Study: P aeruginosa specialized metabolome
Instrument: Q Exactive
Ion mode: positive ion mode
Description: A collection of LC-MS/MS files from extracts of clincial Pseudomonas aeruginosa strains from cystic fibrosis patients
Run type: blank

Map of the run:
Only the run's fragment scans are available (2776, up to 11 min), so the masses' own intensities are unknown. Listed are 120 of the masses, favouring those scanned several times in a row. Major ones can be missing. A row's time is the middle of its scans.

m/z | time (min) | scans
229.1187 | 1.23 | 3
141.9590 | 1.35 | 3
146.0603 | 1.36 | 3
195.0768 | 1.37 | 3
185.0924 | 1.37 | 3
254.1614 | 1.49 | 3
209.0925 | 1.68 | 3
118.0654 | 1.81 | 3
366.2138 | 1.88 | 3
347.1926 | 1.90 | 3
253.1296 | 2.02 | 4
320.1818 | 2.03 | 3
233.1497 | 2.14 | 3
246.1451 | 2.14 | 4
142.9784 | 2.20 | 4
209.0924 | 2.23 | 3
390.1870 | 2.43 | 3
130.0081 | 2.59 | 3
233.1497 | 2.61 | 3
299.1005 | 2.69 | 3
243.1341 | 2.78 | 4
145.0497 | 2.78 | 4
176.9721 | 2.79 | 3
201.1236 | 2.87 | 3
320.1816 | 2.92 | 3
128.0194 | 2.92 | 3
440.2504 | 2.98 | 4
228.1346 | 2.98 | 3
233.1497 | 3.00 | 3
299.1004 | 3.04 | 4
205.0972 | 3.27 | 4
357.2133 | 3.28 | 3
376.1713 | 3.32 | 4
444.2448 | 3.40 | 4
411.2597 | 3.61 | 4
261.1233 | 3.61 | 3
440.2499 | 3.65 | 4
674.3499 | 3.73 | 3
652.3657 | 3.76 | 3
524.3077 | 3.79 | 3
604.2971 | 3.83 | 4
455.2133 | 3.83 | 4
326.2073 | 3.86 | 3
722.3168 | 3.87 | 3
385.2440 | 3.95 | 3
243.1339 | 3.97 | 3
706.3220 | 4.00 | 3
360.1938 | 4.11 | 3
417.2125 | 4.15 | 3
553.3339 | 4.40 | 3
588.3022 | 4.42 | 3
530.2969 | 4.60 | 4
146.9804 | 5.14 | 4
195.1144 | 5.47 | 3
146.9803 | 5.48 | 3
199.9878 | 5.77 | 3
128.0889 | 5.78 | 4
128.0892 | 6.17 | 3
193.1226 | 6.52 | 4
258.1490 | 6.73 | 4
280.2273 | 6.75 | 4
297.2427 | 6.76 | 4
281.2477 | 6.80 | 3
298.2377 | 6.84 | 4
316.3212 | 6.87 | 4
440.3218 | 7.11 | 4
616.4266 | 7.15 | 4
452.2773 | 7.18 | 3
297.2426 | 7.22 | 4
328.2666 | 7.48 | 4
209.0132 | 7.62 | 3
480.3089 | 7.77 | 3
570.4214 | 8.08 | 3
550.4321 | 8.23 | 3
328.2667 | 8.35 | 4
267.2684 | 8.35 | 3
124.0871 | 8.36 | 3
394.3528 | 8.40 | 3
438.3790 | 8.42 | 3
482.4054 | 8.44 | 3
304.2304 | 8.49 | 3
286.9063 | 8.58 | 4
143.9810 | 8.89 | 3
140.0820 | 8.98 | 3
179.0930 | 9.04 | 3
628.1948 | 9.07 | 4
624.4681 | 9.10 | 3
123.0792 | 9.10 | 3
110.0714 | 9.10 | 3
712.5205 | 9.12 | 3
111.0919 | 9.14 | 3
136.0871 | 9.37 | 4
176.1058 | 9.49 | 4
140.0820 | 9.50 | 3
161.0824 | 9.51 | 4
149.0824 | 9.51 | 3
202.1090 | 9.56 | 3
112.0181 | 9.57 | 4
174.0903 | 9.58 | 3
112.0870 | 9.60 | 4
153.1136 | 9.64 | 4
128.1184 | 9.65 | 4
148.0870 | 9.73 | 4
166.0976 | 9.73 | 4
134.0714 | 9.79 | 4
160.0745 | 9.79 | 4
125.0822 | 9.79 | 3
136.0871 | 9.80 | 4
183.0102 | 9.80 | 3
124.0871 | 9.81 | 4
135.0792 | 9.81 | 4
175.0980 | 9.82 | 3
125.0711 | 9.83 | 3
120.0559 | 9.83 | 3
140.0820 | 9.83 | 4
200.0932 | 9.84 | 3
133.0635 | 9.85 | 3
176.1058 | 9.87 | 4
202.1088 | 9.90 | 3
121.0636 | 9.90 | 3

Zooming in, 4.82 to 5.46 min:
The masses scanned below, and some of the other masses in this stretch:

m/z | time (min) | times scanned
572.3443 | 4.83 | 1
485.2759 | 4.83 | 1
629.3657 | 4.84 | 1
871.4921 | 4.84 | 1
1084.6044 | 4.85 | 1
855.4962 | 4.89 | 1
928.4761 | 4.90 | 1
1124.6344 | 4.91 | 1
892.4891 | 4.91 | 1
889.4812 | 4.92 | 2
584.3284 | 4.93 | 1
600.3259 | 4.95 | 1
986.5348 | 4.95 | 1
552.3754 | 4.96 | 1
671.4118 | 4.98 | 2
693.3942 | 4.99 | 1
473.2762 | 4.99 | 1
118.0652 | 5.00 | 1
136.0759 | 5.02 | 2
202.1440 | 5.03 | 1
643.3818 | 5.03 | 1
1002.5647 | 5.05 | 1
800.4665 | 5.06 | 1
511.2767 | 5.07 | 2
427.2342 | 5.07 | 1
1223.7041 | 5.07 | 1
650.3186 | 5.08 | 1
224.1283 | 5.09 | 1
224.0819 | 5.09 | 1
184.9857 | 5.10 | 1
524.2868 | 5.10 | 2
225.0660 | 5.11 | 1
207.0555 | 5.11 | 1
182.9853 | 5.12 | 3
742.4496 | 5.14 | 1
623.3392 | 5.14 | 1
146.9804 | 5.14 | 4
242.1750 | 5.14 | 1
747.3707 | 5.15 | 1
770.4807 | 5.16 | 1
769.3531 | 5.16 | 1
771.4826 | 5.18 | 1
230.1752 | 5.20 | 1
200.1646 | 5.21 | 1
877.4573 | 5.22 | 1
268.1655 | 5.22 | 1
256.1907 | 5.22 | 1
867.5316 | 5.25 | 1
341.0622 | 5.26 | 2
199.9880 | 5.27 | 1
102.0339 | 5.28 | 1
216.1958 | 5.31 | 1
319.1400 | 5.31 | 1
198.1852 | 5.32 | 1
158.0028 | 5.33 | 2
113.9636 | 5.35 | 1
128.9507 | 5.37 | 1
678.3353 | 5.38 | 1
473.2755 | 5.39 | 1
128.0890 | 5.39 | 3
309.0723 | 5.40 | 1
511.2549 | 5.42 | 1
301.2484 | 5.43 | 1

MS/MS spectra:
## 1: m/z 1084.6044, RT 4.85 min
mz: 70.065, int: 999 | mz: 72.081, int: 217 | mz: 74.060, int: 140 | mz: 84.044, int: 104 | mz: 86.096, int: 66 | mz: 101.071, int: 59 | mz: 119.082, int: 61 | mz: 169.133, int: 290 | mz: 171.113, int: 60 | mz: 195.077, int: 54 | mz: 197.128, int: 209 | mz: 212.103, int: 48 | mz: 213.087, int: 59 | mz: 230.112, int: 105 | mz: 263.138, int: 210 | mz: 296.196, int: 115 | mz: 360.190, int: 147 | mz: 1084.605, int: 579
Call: Best ion formula, uncertain: C52H82N11O14+.
Ranked candidates for C52H81N11O14 [M+H]+:
CC(C)C(NC(=O)C(NC(=O)C1CCCN1C(=O)C(NC(=O)C(CCC(N)=O)NC(=O)C(N)C(C)O)C(C)O)C(C)C)C(=O)NC(C(=O)N1CCCC1C(=O)N1CCCC1C(=O)NC(Cc1ccccc1)C(=O)O)C(C)C 0.28
other 0.72
Peak assignments:
70.065: C4H8N+
72.081: C4H10N+
74.060: C3H8NO+
84.044: C4H6NO+
86.096: C5H12N+
101.071: C4H9N2O+
119.082: C4H11N2O2+
169.133: C9H17N2O+
171.113: C8H15N2O2+
195.077: C9H11N2O3+
197.128: C10H17N2O2+
212.103: C9H14N3O3+
230.112: C7H14N6O3+•
263.138: C12H17N5O2+•
296.196: C13H24N6O2+•
1084.605: precursor

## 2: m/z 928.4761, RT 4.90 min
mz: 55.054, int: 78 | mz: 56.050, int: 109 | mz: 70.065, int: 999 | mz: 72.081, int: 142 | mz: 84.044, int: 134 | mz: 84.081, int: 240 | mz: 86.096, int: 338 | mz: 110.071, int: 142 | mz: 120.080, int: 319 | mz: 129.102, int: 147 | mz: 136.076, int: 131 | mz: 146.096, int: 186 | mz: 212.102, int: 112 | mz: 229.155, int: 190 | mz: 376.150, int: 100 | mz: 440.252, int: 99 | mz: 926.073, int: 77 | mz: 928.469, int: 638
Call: By mass alone: 146.096 C10H12N+, 136.076 C8H10NO+, 129.102 C6H13N2O+, 120.080 C8H10N+, 110.071 C5H8N3+, 86.096 C5H12N+, 84.081 C5H10N+, 84.044 C4H6NO+, 72.081 C4H10N+, 70.065 C4H8N+, 56.050 C3H6N+, 55.054 C4H7+. Commonly read as 120.080 (phenylalanine immonium), 86.096 (leucine or isoleucine immonium), 84.081 (lysine or pipecolate immonium), though other structures fit. No formula scored well. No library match.

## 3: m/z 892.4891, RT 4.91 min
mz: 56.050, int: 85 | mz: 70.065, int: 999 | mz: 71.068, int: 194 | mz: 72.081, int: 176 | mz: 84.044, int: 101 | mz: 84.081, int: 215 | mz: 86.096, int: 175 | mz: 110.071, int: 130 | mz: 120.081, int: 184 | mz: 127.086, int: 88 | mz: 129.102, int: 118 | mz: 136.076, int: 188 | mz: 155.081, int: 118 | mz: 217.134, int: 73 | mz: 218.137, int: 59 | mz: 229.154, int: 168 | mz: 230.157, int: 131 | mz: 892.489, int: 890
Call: By mass alone: 155.081 C7H11N2O2+, 136.076 C8H10NO+, 127.086 C6H11N2O+, 120.081 C8H10N+, 110.071 C5H8N3+, 86.096 C5H12N+, 84.081 C5H10N+, 84.044 C4H6NO+, 72.081 C4H10N+, 70.065 C4H8N+, 56.050 C3H6N+. Commonly read as 136.076 (tyrosine immonium), 120.081 (phenylalanine immonium), 86.096 (leucine or isoleucine immonium), though other structures fit. No formula scored well. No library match.

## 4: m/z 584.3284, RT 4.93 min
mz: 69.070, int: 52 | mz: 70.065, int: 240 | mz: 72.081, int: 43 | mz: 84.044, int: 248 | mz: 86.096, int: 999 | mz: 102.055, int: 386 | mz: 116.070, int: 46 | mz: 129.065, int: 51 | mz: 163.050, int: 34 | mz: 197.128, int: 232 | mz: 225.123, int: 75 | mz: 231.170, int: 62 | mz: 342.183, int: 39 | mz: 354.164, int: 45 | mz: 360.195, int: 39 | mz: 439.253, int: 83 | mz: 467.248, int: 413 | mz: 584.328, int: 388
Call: By mass alone: 102.055 C4H8NO2+, 86.096 C5H12N+, 84.044 C4H6NO+, 70.065 C4H8N+, 69.070 C5H9+. Commonly read as 86.096 (leucine or isoleucine immonium), 84.044 (glutamate or glutamine fragment), 70.065 (proline immonium), though other structures fit. No formula scored well. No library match.

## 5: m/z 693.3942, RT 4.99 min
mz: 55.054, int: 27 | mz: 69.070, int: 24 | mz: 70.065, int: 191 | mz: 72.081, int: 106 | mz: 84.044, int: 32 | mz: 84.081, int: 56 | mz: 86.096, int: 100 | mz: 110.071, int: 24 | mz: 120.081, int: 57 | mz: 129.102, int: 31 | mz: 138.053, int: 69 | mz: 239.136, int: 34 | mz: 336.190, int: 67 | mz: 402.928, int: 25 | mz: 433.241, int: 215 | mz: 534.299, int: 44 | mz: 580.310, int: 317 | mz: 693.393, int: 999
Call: Likely formula C35H54N6O7 ([M+Na]+, ion C35H54N6NaO7+).
Peak assignments:
55.054: C4H7+
69.070: C5H9+
70.065: C4H8N+
72.081: C4H10N+
84.044: C4H6NO+
84.081: C5H10N+
86.096: C5H12N+
110.071: C5H8N3+
120.081: C8H10N+
129.102: C6H13N2O+
138.053: C5H9NNaO2+
239.136: C10H20N2NaO3+
580.310: C29H43N5NaO6+ (loss of C6H11NO)
693.393: precursor

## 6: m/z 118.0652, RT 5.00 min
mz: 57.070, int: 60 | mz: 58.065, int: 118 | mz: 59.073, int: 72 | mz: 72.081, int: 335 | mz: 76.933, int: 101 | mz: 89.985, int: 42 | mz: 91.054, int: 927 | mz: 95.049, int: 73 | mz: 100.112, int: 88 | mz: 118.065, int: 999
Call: Ion formula C8H8N+; adduct and structure open. A better scan would help confirm this.
Peak assignments:
91.054: C7H7+ (loss of HCN)
118.065: precursor

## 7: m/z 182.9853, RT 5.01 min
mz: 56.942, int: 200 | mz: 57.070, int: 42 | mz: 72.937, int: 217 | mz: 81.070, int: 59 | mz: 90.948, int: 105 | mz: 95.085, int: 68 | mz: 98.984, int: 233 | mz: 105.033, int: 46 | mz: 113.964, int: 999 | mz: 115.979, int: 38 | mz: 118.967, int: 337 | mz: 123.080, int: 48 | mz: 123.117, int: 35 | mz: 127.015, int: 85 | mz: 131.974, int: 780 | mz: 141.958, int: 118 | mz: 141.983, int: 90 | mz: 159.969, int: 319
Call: Likely iron adduct ion: FeC5H7N2O2+.

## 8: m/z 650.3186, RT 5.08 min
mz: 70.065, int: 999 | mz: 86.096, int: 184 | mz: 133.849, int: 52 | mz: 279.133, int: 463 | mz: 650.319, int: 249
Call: Best ion formula, uncertain: C34H44N5O8+.
Peak assignments:
70.065: C4H8N+
86.096: C5H12N+
279.133: C14H19N2O4+
650.319: precursor

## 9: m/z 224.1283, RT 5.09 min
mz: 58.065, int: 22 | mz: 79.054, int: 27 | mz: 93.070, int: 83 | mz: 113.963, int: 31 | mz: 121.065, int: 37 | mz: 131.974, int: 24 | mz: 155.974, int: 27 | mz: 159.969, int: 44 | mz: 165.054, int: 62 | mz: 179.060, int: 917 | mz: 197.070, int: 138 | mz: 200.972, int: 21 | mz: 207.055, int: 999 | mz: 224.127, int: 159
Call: Ion formula C12H18NO3+; adduct and structure open. A better scan would help confirm this. Much of the strong signal is not assigned to this ion.

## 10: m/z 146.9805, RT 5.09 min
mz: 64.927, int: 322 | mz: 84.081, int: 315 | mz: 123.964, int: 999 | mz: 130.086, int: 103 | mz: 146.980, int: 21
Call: Likely inorganic or metal-containing ion.

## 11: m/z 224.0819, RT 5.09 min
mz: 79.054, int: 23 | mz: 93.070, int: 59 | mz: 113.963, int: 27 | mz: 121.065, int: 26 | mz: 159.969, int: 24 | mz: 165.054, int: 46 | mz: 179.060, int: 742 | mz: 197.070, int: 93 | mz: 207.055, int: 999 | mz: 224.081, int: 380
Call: Likely phenazine-1-carboxamide, NC(=O)c1cccc2nc3ccccc3nc12 (C13H9N3O, [M+H]+).
Ranked candidates for C13H9N3O [M+H]+:
phenazine-1-carboxamide, NC(=O)c1cccc2nc3ccccc3nc12 0.86
other 0.14
Peak assignments:
179.060: C12H7N2+ (loss of CH3NO)
197.070: C12H9N2O+ (loss of HCN)
207.055: C13H7N2O+ (loss of NH3)
224.081: precursor

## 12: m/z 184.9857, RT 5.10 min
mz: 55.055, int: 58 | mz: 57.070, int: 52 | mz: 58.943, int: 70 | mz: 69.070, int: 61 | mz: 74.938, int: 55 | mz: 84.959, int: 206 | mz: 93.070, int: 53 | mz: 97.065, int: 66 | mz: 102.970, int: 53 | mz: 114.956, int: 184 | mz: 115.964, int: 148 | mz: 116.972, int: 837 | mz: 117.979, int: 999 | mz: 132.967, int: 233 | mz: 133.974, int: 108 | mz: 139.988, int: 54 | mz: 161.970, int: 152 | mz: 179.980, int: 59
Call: Likely inorganic or metal-containing ion.

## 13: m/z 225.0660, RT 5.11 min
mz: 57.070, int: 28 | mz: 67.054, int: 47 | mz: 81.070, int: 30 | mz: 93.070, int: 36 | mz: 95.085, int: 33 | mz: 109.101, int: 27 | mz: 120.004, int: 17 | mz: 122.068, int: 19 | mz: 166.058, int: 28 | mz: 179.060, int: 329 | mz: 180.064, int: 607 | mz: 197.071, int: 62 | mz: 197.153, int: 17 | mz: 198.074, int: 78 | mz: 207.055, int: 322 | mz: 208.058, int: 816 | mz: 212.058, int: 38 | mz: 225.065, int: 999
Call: Likely phenazine-1-carboxylic acid, O=C(O)c1cccc2nc3ccccc3nc12 (C13H8N2O2, [M+H]+).

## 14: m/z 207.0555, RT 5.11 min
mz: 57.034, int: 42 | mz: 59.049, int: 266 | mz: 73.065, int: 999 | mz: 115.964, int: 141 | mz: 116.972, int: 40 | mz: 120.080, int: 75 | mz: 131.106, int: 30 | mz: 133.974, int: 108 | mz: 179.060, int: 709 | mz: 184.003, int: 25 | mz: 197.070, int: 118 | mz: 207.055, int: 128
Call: Appears at about the same time as scan 11, and the two masses fit one molecule, C13H9N3O, as [M+H]+ there and [M+H-NH3]+ here. That would make the ion C13H7N2O+.

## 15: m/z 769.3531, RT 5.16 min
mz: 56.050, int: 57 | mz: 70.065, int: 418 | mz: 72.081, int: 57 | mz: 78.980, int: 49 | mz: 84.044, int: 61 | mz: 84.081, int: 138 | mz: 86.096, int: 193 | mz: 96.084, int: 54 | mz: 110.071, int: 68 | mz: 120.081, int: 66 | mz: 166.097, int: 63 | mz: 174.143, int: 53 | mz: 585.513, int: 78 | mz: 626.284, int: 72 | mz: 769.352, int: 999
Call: Likely formula C39H50N6O9 ([M+Na]+, ion C39H50N6NaO9+). A better scan would help confirm this.
Peak assignments:
56.050: C3H6N+
70.065: C4H8N+
72.081: C4H10N+
78.980: C2NaO2+
84.044: C4H6NO+
84.081: C5H10N+
86.096: C5H12N+
110.071: C5H8N3+
120.081: C8H10N+
166.097: C8H12N3O+
769.352: precursor

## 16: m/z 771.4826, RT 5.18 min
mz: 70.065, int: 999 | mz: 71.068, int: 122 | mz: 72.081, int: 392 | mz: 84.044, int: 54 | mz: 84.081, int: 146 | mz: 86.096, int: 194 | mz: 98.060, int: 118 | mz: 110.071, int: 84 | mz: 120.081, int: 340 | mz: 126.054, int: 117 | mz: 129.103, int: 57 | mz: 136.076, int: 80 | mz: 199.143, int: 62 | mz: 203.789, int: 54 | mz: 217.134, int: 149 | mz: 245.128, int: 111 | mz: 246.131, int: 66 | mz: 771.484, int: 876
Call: Best ion formula, uncertain: C40H64N7O8+. The selected precursor is its M+1 isotope peak.

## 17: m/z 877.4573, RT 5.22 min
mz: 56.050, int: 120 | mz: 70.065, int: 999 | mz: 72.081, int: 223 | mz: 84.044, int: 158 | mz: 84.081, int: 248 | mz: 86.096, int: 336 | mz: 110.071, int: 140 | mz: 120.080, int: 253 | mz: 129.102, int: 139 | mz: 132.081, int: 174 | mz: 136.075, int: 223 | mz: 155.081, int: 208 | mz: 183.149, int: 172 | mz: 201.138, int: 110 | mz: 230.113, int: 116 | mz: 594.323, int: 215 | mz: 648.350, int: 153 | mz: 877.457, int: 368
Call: By mass alone: 136.075 C8H10NO+, 132.081 C9H10N+, 129.102 C6H13N2O+, 120.080 C8H10N+, 110.071 C5H8N3+, 86.096 C5H12N+, 84.081 C5H10N+, 84.044 C4H6NO+, 72.081 C4H10N+, 70.065 C4H8N+, 56.050 C3H6N+. Commonly read as 136.075 (tyrosine immonium), 120.080 (phenylalanine immonium), 86.096 (leucine or isoleucine immonium), though other structures fit. No formula scored well. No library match.

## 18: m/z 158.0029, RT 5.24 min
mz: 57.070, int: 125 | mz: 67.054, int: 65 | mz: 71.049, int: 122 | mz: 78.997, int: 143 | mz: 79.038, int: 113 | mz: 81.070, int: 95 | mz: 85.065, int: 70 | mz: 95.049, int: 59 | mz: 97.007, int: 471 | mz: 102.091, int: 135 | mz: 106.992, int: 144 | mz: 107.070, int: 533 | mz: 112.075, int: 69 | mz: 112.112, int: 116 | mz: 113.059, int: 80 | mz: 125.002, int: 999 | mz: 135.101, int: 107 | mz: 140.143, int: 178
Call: No formula scored well. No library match.

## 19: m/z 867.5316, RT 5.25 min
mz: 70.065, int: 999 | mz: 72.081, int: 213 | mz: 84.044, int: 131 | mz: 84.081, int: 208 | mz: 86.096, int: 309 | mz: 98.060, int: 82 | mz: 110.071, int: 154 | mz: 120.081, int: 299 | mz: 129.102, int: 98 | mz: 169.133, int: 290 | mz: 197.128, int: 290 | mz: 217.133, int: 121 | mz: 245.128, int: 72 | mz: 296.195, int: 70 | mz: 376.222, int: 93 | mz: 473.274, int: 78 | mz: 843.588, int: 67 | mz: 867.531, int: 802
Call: Likely formula C45H70N8O9 ([M+H]+, ion C45H71N8O9+).
Peak assignments:
70.065: C4H8N+
72.081: C4H10N+
84.044: C4H6NO+
84.081: C5H10N+
86.096: C5H12N+
98.060: C5H8NO+
110.071: C5H8N3+
120.081: C8H10N+
129.102: C6H13N2O+
169.133: C9H17N2O+
197.128: C10H17N2O2+
217.133: C13H17N2O+
245.128: C14H17N2O2+
376.222: C20H30N3O4+
867.531: precursor

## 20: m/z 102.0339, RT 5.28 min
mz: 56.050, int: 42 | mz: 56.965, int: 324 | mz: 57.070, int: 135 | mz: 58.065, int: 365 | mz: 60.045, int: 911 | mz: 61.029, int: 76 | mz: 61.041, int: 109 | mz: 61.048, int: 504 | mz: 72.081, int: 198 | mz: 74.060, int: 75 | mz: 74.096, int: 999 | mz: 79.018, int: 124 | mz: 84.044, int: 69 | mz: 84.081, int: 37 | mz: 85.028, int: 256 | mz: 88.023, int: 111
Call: No formula scored well. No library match.

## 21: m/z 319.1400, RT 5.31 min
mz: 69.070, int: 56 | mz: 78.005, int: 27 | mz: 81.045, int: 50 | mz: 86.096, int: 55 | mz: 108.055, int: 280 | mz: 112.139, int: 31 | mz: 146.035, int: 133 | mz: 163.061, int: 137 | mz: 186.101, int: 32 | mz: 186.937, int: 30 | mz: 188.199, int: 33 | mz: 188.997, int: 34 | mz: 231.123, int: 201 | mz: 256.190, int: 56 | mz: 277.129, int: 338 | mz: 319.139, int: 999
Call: Likely formula C15H18N4O4 ([M+H]+, ion C15H19N4O4+).
Peak assignments:
69.070: C5H9+
81.045: C4H5N2+
86.096: C5H12N+
108.055: C5H6N3+
146.035: C7H4N3O+ (loss of C8H15NO3)
163.061: C7H7N4O+ (loss of C8H12O3)
231.123: C12H15N4O+ (loss of C3H4O3)
277.129: C13H17N4O3+ (loss of C2H2O)
319.139: precursor

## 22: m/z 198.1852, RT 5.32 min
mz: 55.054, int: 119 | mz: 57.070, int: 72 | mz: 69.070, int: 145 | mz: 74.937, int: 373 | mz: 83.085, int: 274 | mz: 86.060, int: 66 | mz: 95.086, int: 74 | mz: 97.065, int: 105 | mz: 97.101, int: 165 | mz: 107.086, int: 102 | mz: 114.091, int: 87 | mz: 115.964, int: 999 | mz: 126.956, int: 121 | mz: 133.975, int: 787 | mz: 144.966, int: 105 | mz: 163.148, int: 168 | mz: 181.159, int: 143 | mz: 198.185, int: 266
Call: Best ion formula, uncertain: C12H24NO+. Much of the strong signal is not assigned to this ion.

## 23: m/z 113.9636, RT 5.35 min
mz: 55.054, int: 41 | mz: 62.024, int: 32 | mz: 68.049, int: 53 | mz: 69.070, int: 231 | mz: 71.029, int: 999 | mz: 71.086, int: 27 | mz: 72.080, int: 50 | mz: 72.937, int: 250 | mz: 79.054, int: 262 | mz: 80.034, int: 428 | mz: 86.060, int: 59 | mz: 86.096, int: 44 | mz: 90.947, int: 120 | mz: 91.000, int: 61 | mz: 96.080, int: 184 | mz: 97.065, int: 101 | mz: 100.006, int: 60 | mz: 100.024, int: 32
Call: No formula scored well. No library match.

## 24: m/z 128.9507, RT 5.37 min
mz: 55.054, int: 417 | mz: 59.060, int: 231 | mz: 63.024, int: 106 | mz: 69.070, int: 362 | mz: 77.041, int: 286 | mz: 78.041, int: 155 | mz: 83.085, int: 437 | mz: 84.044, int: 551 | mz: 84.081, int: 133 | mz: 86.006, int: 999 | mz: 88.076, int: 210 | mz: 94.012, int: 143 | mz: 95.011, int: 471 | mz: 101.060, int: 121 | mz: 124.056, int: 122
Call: No formula scored well. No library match.

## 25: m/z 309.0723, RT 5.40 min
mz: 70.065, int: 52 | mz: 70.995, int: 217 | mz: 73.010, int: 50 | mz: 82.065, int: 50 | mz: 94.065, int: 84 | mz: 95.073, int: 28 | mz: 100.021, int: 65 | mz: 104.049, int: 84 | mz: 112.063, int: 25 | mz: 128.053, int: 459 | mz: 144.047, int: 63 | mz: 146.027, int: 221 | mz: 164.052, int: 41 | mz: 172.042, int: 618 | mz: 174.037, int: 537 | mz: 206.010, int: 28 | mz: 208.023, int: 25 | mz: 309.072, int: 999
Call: [M+H]+ of C14H16N2O2S2; best candidate, uncertain: CN1C(C(=O)O)CSC1C1CSC(c2ccccc2)=N1. Likely class: Carboxylic acids and derivatives.
Ranked candidates for C14H16N2O2S2 [M+H]+:
CN1C(C(=O)O)CSC1C1CSC(c2ccccc2)=N1 0.59
other 0.41
Peak assignments:
70.065: C4H8N+
70.995: C3H3S+
73.010: C3H5S+
82.065: C5H8N+
94.065: C6H8N+
100.021: C4H6NS+
104.049: C7H6N+
128.053: C6H10NS+ (loss of C8H7NO2S)
144.047: C6H10NOS+ (loss of C8H7NOS)
146.027: C5H8NO2S+ (loss of C9H9NS)
164.052: C9H10NS+ (loss of C5H7NO2S)
172.042: C7H10NO2S+ (loss of C7H7NS)
174.037: C10H8NS+ (loss of C4H9NO2S)
206.010: C10H8NS2+ (loss of C4H9NO2)
309.072: precursor

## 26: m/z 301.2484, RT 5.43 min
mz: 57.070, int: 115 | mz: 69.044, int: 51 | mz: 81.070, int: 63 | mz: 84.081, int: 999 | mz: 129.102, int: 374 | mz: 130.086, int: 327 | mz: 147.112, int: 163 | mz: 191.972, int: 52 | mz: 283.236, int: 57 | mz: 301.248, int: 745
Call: [M+H]+ of C16H32N2O3; best candidate, uncertain: Lys-C10:0, CCCCCCCCCC(=O)NC(CCCCN)C(=O)O.
Ranked candidates for C16H32N2O3 [M+H]+:
Lys-C10:0, CCCCCCCCCC(=O)NC(CCCCN)C(=O)O 0.65
other 0.35
Peak assignments:
57.070: C4H9+
69.044: C3H5N2+
81.070: C6H9+
84.081: C5H10N+
129.102: C6H13N2O+ (loss of C10H20O2)
130.086: C6H12NO2+ (loss of C10H21NO)
147.112: C6H15N2O2+ (loss of C10H18O)
301.248: precursor

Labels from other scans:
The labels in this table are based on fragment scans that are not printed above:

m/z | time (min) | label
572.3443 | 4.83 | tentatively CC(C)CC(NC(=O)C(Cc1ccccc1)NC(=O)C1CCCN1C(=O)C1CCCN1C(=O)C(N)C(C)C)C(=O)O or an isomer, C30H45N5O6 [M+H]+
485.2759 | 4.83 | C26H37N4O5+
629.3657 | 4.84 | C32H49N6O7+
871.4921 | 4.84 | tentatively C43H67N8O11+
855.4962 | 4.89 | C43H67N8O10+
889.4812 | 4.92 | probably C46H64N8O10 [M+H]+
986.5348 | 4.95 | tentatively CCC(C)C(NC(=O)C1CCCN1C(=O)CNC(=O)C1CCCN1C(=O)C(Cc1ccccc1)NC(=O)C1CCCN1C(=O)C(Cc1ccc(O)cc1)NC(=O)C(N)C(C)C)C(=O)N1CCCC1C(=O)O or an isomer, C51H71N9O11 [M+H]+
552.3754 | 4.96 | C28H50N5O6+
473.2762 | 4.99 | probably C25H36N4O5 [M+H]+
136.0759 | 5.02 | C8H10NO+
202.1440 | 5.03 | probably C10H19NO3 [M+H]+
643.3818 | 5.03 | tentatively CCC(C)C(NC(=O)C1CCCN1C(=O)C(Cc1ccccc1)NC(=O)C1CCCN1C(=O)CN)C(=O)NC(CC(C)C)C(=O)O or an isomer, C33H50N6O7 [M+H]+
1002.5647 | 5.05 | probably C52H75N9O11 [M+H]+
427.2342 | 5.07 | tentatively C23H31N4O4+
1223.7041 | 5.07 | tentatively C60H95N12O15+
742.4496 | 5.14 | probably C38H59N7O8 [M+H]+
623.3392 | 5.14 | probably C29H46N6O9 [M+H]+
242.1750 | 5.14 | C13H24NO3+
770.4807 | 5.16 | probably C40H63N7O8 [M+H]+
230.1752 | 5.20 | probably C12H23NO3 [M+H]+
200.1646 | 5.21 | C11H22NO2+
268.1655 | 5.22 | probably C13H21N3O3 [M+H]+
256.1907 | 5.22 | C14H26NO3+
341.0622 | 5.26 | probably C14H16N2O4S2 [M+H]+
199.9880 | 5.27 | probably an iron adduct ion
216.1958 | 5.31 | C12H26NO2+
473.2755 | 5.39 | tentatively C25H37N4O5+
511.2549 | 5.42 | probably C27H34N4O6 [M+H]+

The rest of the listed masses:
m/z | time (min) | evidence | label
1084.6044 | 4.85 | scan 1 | tentatively C52H82N11O14+
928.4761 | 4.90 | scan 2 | unknown
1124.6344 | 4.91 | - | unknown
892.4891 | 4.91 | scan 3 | unknown
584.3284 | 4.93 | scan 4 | unknown
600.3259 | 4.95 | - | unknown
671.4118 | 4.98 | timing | probably [M+H]+ of the molecule that gives 693.3942 (C35H54N6O7)
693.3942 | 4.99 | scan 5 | probably C35H54N6O7 [M+Na]+
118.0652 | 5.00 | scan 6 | probably C8H8N+
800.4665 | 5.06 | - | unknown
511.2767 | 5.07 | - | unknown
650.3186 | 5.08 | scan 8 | tentatively C34H44N5O8+
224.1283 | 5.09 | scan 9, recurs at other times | probably C12H18NO3+ (the spectrum may be mixed) (perhaps background, or a peak's tail)
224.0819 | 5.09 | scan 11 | likely phenazine-1-carboxamide, C13H9N3O [M+H]+
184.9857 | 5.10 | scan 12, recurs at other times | probably an inorganic or metal-containing ion (perhaps background, or a peak's tail)
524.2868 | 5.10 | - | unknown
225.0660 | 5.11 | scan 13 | likely phenazine-1-carboxylic acid, C13H8N2O2 [M+H]+
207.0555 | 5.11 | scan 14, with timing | probably [M+H-NH3]+ of the molecule that gives 224.0819 (likely phenazine-1-carboxamide)
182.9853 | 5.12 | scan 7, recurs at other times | probably an iron adduct ion (perhaps background, or a peak's tail)
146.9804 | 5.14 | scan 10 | probably an inorganic or metal-containing ion
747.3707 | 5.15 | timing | probably [M+H]+ of the molecule that gives 769.3531 (C39H50N6O9)
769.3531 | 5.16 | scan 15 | probably C39H50N6O9 [M+Na]+
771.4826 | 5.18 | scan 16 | perhaps an isotope peak of C40H64N7O8+
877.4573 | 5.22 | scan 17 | unknown
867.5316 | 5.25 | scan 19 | probably C45H70N8O9 [M+H]+
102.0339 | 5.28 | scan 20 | unknown
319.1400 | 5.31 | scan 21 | probably C15H18N4O4 [M+H]+
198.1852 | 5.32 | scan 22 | tentatively C12H24NO+ (the spectrum may be mixed)
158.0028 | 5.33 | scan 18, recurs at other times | unknown (perhaps background, or a peak's tail)
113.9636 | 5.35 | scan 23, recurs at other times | unknown (perhaps background, or a peak's tail)
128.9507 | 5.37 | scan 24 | unknown
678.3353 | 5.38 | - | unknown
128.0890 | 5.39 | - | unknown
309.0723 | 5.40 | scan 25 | tentatively CN1C(C(=O)O)CSC1C1CSC(c2ccccc2)=N1, C14H16N2O2S2 [M+H]+
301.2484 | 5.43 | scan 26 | tentatively Lys-C10:0, C16H32N2O3 [M+H]+

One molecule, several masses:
- At 4.99 min, 2 masses probably come from one molecule, C35H54N6O7: 693.3942 [M+Na]+ and 671.4118 [M+H]+.
- At 5.09 min, 2 masses probably come from one molecule, likely phenazine-1-carboxamide (C13H9N3O): 224.0819 [M+H]+ and 207.0555 [M+H-NH3]+.
- At 5.16 min, 2 masses probably come from one molecule, C39H50N6O9: 769.3531 [M+Na]+ and 747.3707 [M+H]+.